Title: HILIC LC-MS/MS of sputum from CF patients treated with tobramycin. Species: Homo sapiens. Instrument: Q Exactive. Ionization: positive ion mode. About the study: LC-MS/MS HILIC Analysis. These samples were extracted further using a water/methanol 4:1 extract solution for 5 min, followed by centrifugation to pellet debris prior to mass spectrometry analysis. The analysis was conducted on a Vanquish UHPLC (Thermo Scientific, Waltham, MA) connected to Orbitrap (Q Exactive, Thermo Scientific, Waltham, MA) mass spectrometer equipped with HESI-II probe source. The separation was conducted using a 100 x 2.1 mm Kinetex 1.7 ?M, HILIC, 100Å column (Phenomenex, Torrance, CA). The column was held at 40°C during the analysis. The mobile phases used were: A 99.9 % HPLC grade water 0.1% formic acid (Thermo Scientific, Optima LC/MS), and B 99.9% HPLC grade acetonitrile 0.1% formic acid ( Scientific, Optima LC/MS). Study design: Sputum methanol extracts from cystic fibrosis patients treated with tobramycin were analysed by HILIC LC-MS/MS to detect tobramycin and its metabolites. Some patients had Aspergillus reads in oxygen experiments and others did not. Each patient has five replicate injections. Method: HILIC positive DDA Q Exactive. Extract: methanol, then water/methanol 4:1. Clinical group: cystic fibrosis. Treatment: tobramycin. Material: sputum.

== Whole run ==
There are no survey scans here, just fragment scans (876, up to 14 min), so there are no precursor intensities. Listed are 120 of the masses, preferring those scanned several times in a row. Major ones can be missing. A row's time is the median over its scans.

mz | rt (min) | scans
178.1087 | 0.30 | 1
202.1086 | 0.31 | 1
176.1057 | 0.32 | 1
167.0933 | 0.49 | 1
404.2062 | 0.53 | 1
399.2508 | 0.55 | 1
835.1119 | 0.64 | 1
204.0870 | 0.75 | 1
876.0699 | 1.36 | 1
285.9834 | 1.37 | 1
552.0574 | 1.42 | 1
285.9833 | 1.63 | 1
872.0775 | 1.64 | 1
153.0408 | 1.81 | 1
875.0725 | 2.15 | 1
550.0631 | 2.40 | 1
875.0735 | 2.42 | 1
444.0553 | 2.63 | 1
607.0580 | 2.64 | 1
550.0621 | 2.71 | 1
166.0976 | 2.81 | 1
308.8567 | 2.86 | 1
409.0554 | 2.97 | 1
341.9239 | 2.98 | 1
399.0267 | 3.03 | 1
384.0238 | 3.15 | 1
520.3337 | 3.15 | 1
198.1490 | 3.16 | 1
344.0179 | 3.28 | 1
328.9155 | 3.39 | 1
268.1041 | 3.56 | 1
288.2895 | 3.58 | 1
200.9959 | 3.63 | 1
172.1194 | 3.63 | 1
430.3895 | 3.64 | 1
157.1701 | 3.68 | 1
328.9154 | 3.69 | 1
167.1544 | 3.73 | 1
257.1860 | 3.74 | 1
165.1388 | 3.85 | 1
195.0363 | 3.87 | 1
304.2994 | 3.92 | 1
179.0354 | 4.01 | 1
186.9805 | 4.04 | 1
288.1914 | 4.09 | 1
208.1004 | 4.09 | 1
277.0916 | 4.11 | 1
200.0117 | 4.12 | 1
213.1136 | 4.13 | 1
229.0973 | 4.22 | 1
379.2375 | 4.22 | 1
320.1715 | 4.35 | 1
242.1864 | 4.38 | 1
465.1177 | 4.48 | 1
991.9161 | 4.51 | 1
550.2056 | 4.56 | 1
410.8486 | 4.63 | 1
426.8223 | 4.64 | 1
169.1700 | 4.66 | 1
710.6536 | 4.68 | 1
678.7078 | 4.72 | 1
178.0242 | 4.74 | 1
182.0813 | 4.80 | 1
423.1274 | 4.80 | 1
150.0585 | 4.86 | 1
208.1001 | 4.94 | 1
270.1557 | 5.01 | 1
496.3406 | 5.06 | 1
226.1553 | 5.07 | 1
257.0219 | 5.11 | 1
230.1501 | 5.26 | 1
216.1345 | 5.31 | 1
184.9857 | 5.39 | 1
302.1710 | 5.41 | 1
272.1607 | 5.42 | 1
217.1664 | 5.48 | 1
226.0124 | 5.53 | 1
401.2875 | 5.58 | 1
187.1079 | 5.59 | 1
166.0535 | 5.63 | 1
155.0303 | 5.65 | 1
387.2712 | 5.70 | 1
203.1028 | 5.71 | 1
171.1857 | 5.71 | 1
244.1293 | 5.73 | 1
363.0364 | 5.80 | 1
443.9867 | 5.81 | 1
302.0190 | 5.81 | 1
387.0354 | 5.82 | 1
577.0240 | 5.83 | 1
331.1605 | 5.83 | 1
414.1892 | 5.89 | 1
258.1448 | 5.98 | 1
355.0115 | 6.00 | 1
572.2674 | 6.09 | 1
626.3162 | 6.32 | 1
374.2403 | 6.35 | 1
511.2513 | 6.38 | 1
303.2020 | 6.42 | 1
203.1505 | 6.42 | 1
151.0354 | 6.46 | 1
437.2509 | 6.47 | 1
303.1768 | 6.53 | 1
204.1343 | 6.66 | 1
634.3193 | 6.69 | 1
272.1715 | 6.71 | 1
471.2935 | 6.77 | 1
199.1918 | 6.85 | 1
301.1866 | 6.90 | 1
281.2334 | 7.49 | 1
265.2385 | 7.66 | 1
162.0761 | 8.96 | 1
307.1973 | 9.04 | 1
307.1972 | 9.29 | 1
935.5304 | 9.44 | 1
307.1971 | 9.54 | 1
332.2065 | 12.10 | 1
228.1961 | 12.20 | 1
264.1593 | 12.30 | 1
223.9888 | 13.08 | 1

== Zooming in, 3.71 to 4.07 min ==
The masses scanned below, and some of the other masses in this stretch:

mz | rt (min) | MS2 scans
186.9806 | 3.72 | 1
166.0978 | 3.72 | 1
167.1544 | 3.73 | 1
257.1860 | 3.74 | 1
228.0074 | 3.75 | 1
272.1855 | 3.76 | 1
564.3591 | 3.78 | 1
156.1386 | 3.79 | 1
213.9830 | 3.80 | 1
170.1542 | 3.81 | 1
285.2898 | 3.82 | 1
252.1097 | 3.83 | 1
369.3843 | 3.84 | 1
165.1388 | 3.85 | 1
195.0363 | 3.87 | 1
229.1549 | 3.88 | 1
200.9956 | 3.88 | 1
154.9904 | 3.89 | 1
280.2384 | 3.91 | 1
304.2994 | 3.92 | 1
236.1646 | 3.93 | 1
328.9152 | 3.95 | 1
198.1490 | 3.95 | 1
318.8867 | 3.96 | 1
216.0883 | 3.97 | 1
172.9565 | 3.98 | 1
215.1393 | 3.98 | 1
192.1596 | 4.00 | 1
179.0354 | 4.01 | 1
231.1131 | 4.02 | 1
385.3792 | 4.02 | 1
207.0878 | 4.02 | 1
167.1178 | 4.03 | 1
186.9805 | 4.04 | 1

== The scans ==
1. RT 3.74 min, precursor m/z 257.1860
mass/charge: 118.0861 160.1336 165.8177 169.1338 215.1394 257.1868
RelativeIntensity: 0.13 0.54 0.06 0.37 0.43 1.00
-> Best ion formula, uncertain: C13H25N2O3+. (p = 0.57).
Peak formulas, by exact mass: m/z 118.0861 C5H12NO2+ | m/z 160.1336 C8H18NO2+ (C5H7NO lost) | m/z 169.1338 C9H17N2O+ (C4H8O2 lost) | m/z 215.1394 C10H19N2O3+ (C3H6 lost) | m/z 257.1868 precursor

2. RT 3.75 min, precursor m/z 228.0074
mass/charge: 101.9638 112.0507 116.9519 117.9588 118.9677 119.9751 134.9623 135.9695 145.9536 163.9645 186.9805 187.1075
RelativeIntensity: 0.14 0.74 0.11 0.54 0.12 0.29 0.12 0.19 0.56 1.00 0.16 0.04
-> Reads as inorganic or metal-containing ion. (p = 0.80)

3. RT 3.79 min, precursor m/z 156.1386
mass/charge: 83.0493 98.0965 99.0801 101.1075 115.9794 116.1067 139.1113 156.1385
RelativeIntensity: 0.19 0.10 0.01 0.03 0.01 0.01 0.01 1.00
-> Composition C9H18NO+; not identified further. (p = 1.00).
Peak formulas, by exact mass: m/z 83.0493 C5H7O+ (C4H11N lost) | m/z 98.0965 C6H12N+ (C3H6O lost) | m/z 99.0801 C6H11O+ (C3H7N lost) | m/z 116.1067 C6H14NO+ (C3H4 lost) | m/z 139.1113 C9H15O+ (NH3 lost) | m/z 156.1385 precursor

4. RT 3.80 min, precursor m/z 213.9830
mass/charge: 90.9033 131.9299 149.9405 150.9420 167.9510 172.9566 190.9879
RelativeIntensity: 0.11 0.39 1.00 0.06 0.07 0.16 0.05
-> Reads as inorganic or metal-containing ion. (p = 0.80)

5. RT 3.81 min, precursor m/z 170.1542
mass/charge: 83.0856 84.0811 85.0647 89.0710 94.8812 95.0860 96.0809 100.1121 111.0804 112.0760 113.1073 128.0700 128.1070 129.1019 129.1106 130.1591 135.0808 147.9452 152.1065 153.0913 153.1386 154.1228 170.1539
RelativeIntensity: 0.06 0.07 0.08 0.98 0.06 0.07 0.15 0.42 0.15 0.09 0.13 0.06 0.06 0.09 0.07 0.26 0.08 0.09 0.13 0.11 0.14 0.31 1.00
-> Best ion formula, uncertain: C10H20NO+.

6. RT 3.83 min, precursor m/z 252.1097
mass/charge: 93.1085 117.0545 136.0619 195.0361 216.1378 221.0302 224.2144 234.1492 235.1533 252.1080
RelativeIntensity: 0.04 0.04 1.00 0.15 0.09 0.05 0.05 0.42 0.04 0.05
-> Likely formula C10H13N5O3 ([M+H]+, ion C10H14N5O3+). (p = 0.75).
Peak formulas, by exact mass: m/z 117.0545 C5H9O3+ | m/z 136.0619 C5H6N5+ | m/z 252.1080 precursor
Structure candidates for C10H13N5O3 [M+H]+, most likely first: cordycepin, Nc1ncnc2c1ncn2C1OC(CO)CC1O: 0.30 | Oxetanocin A, Nc1ncnc2c1ncn2C1OC(CO)C1CO: 0.05 | Deoxyadenosine, Nc1ncnc2c1ncn2C1CC(O)C(CO)O1: 0.03 | not listed: 0.62

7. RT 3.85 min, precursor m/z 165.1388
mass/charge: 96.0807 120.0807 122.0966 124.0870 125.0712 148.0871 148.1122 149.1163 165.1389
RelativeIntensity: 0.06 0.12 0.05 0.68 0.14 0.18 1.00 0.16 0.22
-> Likely formula C10H16N2 ([M+H]+, ion C10H17N2+).

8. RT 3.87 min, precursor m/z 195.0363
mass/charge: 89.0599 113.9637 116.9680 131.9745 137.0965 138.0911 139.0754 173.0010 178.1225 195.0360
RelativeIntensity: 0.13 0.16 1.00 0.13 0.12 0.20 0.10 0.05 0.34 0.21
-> Not annotated.

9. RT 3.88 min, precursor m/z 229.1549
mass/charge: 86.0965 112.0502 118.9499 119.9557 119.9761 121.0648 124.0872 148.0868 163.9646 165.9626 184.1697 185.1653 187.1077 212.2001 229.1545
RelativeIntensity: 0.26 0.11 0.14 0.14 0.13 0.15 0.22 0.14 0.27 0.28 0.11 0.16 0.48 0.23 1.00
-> Best ion formula, uncertain: C11H21N2O3+. Another ion of the same compound would help confirm this.

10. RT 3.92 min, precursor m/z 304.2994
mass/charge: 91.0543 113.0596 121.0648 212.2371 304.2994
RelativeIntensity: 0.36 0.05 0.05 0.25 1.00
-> [M]+ of C21H38N: Benzododecinium, CCCCCCCCCCCC[N+](C)(C)Cc1ccccc1, or an isomer much like it. (p = 0.96).
Peak formulas, by exact mass: m/z 91.0543 C7H7+ | m/z 212.2371 C14H30N+ (C7H8 lost) | m/z 304.2994 precursor
Structure candidates for C21H38N [M]+, most likely first: Benzododecinium, CCCCCCCCCCCC[N+](C)(C)Cc1ccccc1: 0.49 | not listed: 0.51

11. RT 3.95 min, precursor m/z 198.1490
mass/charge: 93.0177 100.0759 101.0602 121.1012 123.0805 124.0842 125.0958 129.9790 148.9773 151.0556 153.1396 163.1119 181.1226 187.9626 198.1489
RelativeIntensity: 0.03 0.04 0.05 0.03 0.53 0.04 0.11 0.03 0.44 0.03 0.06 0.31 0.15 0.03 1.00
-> Composition C11H20NO2+; not identified further. (p = 0.97).
Peak formulas, by exact mass: m/z 100.0759 C5H10NO+ (C6H10O lost) | m/z 101.0602 C5H9O2+ (C6H11N lost) | m/z 121.1012 C9H13+ (C2H7NO2 lost) | m/z 123.0805 C8H11O+ (C3H9NO lost) | m/z 125.0958 C8H13O+ (C3H7NO lost) | m/z 163.1119 C11H15O+ (H2O + NH3 lost) | m/z 181.1226 C11H17O2+ (NH3 lost) | m/z 198.1489 precursor

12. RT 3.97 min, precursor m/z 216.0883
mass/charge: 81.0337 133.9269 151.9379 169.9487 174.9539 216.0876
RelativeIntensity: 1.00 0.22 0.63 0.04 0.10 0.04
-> [M+H]+ of C10H9N5O; probably kinetin, c1coc(CNc2[nH]cnc3ncnc2-3)c1 or a near isomer. (p = 0.80).
Peak formulas, by exact mass: m/z 81.0337 C5H5O+ | m/z 216.0876 precursor
Structure candidates for C10H9N5O [M+H]+, most likely first: kinetin, c1coc(CNc2[nH]cnc3ncnc2-3)c1: 0.38 | N-(furan-2-ylmethyl)-1H-pyrazolo[5,4-d]pyrimidin-4-amine, c1coc(CN=c2ncnc3[nH][nH]cc2-3)c1: 0.04 | 3-(furan-2-ylmethyl)-7H-purin-6-imine, N=c1ncn(Cc2ccco2)c2nc[nH]c12: 0.04 | not listed: 0.54

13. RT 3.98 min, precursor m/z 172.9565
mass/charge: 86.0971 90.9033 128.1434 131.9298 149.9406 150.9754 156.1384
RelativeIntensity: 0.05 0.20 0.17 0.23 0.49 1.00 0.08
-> Reads as inorganic or metal-containing ion. (p = 0.80)

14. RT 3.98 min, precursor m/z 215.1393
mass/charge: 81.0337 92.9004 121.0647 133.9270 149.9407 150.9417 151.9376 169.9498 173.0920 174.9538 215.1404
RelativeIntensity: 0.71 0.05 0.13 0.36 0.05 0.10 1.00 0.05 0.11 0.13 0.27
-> Best ion formula, uncertain: C10H19N2O3+. Another ion of the same compound would help confirm this. Much of the strong signal is not assigned to this ion.

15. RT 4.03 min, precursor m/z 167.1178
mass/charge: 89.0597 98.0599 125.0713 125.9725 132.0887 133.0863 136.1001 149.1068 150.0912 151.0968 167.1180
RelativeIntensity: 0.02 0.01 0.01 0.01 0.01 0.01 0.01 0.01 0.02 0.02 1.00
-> Likely formula C9H14N2O ([M+H]+, ion C9H15N2O+). (p = 0.90).
Peak formulas, by exact mass: m/z 98.0599 C5H8NO+ (C4H7N lost) | m/z 125.0713 C6H9N2O+ (C3H6 lost) | m/z 136.1001 C8H12N2+• | m/z 149.1068 C9H13N2+ (H2O lost) | m/z 150.0912 C9H12NO+ (NH3 lost) | m/z 167.1180 precursor
Structure candidates for C9H14N2O [M+H]+, most likely first: COc1c(C)ccc(C)c1NN (in silico): 0.11 | 5,5-dimethyl-1,2,6,7-tetrahydropyrazolo[1,5-a]pyridin-4-one, CC1(C)CCN2NCC=C2C1=O: 0.03 | not listed: 0.86

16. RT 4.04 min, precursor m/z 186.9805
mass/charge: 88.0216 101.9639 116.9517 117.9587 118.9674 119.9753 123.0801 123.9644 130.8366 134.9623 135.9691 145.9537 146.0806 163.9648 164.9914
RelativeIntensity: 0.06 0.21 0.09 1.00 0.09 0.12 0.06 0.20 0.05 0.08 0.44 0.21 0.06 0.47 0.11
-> Reads as inorganic or metal-containing ion. (p = 0.80)

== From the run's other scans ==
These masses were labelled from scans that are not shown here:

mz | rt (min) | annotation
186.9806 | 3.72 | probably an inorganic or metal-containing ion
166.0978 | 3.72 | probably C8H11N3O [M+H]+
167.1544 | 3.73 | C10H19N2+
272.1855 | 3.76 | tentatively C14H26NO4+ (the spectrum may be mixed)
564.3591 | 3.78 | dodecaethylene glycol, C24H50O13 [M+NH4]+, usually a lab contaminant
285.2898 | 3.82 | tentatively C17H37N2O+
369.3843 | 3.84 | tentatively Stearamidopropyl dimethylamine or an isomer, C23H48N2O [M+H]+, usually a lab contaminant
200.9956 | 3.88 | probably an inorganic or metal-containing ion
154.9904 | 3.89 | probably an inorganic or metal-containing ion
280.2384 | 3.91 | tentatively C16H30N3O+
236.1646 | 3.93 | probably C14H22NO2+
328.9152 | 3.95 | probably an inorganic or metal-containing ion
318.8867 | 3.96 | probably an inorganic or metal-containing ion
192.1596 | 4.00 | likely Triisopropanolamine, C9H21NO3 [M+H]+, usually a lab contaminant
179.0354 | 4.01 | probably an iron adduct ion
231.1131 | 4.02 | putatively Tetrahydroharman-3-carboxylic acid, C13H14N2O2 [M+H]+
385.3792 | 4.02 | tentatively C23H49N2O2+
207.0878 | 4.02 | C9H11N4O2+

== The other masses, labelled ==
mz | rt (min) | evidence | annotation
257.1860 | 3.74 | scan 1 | tentatively C13H25N2O3+
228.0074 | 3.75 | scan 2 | probably an inorganic or metal-containing ion
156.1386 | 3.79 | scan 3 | C9H18NO+
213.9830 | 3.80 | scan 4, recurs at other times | probably an inorganic or metal-containing ion (perhaps background, or a peak's tail)
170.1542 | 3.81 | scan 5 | tentatively C10H20NO+
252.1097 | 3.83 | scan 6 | probably C10H13N5O3 [M+H]+
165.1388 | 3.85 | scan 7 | probably C10H16N2 [M+H]+
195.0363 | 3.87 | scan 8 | unassigned
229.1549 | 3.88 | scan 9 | tentatively C11H21N2O3+
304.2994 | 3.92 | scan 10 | Benzododecinium or an isomer, C21H38N [M]+, usually a lab contaminant
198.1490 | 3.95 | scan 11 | C11H20NO2+
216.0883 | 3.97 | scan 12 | likely kinetin or an isomer, C10H9N5O [M+H]+
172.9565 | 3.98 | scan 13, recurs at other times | probably an inorganic or metal-containing ion (perhaps background, or a peak's tail)
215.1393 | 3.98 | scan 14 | tentatively C10H19N2O3+ (the spectrum may be mixed)
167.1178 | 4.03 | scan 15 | probably C9H14N2O [M+H]+
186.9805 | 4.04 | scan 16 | probably an inorganic or metal-containing ion